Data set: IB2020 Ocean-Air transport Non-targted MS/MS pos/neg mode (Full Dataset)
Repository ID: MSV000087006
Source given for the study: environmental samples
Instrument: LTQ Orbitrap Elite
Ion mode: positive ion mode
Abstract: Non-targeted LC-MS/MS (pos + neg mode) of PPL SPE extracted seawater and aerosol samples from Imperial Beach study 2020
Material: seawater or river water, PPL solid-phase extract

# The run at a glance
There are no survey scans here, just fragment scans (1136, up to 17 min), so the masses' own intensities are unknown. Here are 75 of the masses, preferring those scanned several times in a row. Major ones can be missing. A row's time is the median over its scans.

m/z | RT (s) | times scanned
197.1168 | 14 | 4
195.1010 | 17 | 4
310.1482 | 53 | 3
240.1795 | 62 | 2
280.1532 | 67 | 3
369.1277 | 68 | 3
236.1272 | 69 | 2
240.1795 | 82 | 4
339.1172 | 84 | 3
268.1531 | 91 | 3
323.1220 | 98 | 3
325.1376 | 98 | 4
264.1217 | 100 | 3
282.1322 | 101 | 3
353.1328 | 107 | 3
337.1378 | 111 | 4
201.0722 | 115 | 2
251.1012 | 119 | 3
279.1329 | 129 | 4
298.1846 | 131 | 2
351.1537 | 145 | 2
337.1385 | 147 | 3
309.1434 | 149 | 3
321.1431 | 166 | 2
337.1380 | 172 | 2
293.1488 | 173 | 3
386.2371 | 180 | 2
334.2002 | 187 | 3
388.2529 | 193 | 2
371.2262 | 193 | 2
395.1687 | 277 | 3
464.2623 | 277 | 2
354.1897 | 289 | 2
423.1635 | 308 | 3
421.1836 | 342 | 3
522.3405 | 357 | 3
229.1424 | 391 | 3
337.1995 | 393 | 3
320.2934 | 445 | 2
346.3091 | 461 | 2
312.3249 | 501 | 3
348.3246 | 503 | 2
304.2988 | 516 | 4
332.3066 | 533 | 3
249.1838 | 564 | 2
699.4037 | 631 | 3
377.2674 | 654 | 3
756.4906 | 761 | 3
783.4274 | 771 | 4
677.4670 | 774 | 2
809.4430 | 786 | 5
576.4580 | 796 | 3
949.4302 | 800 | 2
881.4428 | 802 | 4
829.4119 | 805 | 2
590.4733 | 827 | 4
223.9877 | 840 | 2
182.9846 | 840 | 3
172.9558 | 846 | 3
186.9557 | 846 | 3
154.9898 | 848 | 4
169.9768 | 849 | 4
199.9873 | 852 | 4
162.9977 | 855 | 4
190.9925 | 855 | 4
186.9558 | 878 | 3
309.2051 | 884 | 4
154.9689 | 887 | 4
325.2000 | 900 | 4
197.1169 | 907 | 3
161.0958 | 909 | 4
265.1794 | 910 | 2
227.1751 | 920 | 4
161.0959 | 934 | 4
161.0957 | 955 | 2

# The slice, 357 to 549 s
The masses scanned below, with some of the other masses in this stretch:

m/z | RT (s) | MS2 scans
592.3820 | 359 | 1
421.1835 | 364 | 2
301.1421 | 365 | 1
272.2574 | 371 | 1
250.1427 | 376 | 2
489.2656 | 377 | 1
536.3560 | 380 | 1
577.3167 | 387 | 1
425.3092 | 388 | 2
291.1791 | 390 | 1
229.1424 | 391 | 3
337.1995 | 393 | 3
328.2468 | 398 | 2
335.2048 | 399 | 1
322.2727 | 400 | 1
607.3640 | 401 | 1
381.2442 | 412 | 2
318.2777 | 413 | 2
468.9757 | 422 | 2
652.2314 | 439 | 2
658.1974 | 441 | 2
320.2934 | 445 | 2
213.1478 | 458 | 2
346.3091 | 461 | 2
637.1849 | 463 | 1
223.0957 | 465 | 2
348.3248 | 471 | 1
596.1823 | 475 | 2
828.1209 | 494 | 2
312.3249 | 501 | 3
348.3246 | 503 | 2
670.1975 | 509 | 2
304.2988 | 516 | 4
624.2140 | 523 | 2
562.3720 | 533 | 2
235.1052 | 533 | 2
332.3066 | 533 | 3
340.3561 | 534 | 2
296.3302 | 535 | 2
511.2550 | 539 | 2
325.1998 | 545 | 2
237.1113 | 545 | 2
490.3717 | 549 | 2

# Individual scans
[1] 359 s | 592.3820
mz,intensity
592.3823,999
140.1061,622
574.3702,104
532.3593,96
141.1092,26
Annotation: The ion is C33H54NO8+.
Assigned peaks:
140.1061 C8H14NO+
532.3593 C31H50NO6+
574.3702 C33H52NO7+
592.3823 precursor

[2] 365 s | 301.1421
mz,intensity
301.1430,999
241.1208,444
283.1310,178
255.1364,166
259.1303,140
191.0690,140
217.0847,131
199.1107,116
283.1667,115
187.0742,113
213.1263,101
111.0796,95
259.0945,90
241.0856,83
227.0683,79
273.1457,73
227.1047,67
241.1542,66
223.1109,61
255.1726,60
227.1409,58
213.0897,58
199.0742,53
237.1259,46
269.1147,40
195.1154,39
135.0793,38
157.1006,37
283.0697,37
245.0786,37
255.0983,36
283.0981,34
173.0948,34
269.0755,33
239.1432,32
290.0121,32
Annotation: The ion is C18H21O4+.
Assigned peaks:
111.0796 C7H11O+
135.0793 C9H11O+
157.1006 C12H13+
173.0948 C12H13O+
187.0742 C12H11O2+
191.0690 C11H11O3+
195.1154 C15H15+
199.0742 C13H11O2+
199.1107 C14H15O+
213.0897 C14H13O2+
213.1263 C15H17O+
217.0847 C13H13O3+
223.1109 C16H15O+
227.0683 C14H11O3+
227.1047 C15H15O2+
227.1409 C16H19O+
237.1259 C17H17O+
241.1208 C16H17O2+
245.0786 C14H13O4+
255.1364 C17H19O2+
259.0945 C15H15O4+
259.1303 C16H19O3+
269.1147 C17H17O3+
273.1457 C17H21O3+
283.1310 C18H19O3+
301.1430 precursor

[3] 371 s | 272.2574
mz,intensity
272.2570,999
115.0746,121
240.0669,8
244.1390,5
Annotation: The ion is C16H34NO2+.
Assigned peaks:
115.0746 C6H11O2+
272.2570 precursor

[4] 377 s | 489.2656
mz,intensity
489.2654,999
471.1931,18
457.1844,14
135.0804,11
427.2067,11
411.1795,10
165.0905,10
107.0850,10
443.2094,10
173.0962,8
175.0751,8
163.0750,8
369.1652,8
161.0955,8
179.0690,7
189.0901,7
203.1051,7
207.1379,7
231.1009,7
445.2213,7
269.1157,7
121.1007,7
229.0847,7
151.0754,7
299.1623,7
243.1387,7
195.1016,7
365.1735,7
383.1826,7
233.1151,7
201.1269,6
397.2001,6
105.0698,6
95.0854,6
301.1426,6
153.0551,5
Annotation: The ion is C22H42NaO10+. Another ion of the same compound would help confirm this.

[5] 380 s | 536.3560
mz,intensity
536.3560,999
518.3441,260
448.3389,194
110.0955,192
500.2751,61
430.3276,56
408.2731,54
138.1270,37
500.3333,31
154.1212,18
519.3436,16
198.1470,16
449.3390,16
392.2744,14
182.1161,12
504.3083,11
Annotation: Tentative composition C30H50NO7+.
Assigned peaks:
110.0955 C7H12N+
138.1270 C9H16N+
154.1212 C9H16NO+
182.1161 C10H16NO2+
198.1470 C11H20NO2+
430.3276 C27H44NO3+
448.3389 C27H46NO4+
500.3333 C30H46NO5+
518.3441 C30H48NO6+
536.3560 precursor

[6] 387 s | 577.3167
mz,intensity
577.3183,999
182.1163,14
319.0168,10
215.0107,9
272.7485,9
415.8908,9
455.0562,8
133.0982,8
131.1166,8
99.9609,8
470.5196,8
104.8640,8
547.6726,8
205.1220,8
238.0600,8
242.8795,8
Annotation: The ion is C26H50NaO12+. Another ion of the same compound would help confirm this.

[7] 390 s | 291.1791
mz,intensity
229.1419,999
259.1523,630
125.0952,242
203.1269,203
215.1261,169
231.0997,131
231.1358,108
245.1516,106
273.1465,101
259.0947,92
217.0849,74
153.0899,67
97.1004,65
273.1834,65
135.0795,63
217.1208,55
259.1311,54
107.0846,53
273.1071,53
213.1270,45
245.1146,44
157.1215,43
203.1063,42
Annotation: Likely formula C14H26O6 ([M+H]+, ion C14H27O6+).
Assigned peaks:
97.1004 C7H13+
107.0846 C8H11+
125.0952 C8H13O+
135.0795 C9H11O+
153.0899 C9H13O2+
157.1215 C9H17O2+
203.1269 C10H19O4+
215.1261 C11H19O4+
229.1419 C12H21O4+
259.1523 C13H23O5+

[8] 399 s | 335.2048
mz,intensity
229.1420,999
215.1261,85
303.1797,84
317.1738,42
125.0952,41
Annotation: [M+H]+ of C16H30O7; a weak lead is O=C(O)CCCCCCCCC(=O)OCCOCCOCCO or something close to it.
Assigned peaks:
125.0952 C8H13O+
215.1261 C11H19O4+
229.1420 C12H21O4+
Possible structures for C16H30O7 [M+H]+ (probability):
O=C(O)CCCCCCCCC(=O)OCCOCCOCCO 37%
COC(=O)CCCCCCCC(=O)OCCOCCOCCO (in silico) 6%
none of these 57%

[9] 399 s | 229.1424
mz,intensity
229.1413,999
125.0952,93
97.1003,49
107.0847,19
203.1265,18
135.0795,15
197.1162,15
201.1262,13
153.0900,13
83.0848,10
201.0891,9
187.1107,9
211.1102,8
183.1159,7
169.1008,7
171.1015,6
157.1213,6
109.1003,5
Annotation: The ion is C12H21O4+.
Assigned peaks:
83.0848 C6H11+
97.1003 C7H13+
107.0847 C8H11+
109.1003 C8H13+
125.0952 C8H13O+
135.0795 C9H11O+
153.0900 C9H13O2+
157.1213 C9H17O2+
197.1162 C11H17O3+
203.1265 C10H19O4+
229.1413 precursor

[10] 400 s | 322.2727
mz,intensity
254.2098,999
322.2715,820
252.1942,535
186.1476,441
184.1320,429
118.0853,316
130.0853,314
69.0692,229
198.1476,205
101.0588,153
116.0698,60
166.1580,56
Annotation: Likely formula C20H35NO2 ([M+H]+, ion C20H36NO2+).
Assigned peaks:
69.0692 C5H9+
101.0588 C5H9O2+
116.0698 C5H10NO2+
118.0853 C5H12NO2+
130.0853 C6H12NO2+
166.1580 C11H20N+
184.1320 C10H18NO2+
186.1476 C10H20NO2+
198.1476 C11H20NO2+
252.1942 C15H26NO2+
254.2098 C15H28NO2+
322.2715 precursor

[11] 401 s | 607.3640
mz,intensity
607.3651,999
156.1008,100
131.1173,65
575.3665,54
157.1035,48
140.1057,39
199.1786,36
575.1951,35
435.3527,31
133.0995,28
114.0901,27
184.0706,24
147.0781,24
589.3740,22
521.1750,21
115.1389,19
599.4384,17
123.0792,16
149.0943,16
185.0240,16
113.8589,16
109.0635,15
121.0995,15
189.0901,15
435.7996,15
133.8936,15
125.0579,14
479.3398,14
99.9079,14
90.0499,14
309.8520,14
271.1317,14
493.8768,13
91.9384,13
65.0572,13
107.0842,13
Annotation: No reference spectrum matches. No confident formula. Fragments with one fitting formula: 156.1008 C8H14NO2+, 140.1057 C8H14NO+, 131.1173 C6H15N2O+, 123.0792 C8H11O+, 114.0901 C6H12NO+.

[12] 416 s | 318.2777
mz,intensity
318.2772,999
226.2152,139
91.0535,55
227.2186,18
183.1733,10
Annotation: Likely formula C21H36NO ([M]+, ion C21H36NO+). Likely class: Benzene and substituted derivatives.
Assigned peaks:
91.0535 C7H7+
183.1733 C12H23O+
226.2152 C14H28NO+
318.2772 precursor
Possible structures for C21H36NO [M]+ (probability):
CC(=O)CCCCCCCCCC[N+](C)(C)Cc1ccccc1 (in silico) 23%
none of these 77%

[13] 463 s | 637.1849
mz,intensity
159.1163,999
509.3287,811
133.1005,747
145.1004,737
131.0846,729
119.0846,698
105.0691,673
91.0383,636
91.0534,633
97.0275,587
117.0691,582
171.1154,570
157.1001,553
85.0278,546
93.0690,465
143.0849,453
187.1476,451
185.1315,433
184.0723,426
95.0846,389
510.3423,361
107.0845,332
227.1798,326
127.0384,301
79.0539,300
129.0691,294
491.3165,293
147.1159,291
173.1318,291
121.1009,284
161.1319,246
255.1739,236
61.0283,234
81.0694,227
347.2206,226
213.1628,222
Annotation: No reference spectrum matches. No confident formula. Fragments with one fitting formula: 173.1318 C13H17+, 171.1154 C13H15+, 157.1001 C12H13+, 147.1159 C11H15+, 145.1004 C11H13+, 143.0849 C11H11+, 133.1005 C10H13+, 131.0846 C10H11+, 129.0691 C10H9+, 127.0384 C6H7O3+, 119.0846 C9H11+, 117.0691 C9H9+, 107.0845 C8H11+, 105.0691 C8H9+, 97.0275 C5H5O2+, 95.0846 C7H11+, 93.0690 C7H9+, 91.0534 C7H7+, 91.0383 C3H7O3+, 85.0278 C4H5O2+, 81.0694 C6H9+, 79.0539 C6H7+, 61.0283 C2H5O2+. Commonly read as 91.0534 (benzyl or tropylium), though other structures fit.

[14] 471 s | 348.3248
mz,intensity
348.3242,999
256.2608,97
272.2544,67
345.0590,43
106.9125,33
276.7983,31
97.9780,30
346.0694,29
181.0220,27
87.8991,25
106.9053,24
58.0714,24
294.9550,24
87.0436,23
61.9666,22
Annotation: Tentative composition C23H42NO+.

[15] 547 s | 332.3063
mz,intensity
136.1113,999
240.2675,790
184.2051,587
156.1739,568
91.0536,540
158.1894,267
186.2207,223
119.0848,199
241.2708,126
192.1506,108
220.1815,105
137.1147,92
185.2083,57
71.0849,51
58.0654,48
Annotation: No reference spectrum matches. Ranked ion formulas (unconfirmed): C20H43ClN+, score 0.10. Fragments with one fitting formula: 158.1894 C10H24N+, 156.1739 C10H22N+, 136.1113 C9H14N+, 119.0848 C9H11+, 91.0536 C7H7+, 71.0849 C5H11+. Commonly read as 91.0536 (benzyl or tropylium), though other structures fit.

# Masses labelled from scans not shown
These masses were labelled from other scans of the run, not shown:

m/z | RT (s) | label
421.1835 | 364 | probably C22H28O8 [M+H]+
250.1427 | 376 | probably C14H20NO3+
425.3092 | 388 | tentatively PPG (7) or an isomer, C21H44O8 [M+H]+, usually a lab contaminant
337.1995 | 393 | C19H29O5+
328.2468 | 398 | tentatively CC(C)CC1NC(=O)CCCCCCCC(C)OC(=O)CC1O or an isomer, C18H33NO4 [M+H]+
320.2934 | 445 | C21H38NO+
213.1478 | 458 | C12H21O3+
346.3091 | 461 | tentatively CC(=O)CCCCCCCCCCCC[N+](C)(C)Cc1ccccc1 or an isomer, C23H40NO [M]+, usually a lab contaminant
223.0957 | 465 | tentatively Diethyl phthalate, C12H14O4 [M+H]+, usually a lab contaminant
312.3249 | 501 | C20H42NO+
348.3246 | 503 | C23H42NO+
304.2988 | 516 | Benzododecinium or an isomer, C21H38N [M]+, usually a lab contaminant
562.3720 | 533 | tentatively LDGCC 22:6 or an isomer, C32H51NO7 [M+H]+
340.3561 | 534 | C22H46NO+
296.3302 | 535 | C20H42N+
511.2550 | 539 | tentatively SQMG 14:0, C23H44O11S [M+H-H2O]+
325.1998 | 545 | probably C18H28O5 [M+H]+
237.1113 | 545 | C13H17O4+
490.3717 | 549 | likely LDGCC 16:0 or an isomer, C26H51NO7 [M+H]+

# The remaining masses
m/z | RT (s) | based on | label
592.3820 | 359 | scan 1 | C33H54NO8+
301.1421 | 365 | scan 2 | C18H21O4+
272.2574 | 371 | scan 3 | C16H34NO2+
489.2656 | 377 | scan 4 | probably C22H42NaO10+
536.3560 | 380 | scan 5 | tentatively C30H50NO7+
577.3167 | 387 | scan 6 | probably C26H50NaO12+
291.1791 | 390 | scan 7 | probably C14H26O6 [M+H]+
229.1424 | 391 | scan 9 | C12H21O4+
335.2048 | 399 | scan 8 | tentatively O=C(O)CCCCCCCCC(=O)OCCOCCOCCO or an isomer, C16H30O7 [M+H]+, usually a lab contaminant
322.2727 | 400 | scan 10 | probably C20H35NO2 [M+H]+
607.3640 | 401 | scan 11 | unassigned
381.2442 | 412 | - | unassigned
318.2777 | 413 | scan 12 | probably C21H36NO [M]+
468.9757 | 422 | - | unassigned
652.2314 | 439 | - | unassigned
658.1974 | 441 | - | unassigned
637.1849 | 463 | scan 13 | unassigned
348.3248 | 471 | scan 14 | tentatively C23H42NO+
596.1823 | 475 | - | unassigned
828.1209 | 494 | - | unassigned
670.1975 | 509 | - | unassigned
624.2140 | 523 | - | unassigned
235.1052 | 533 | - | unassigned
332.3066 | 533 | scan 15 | unassigned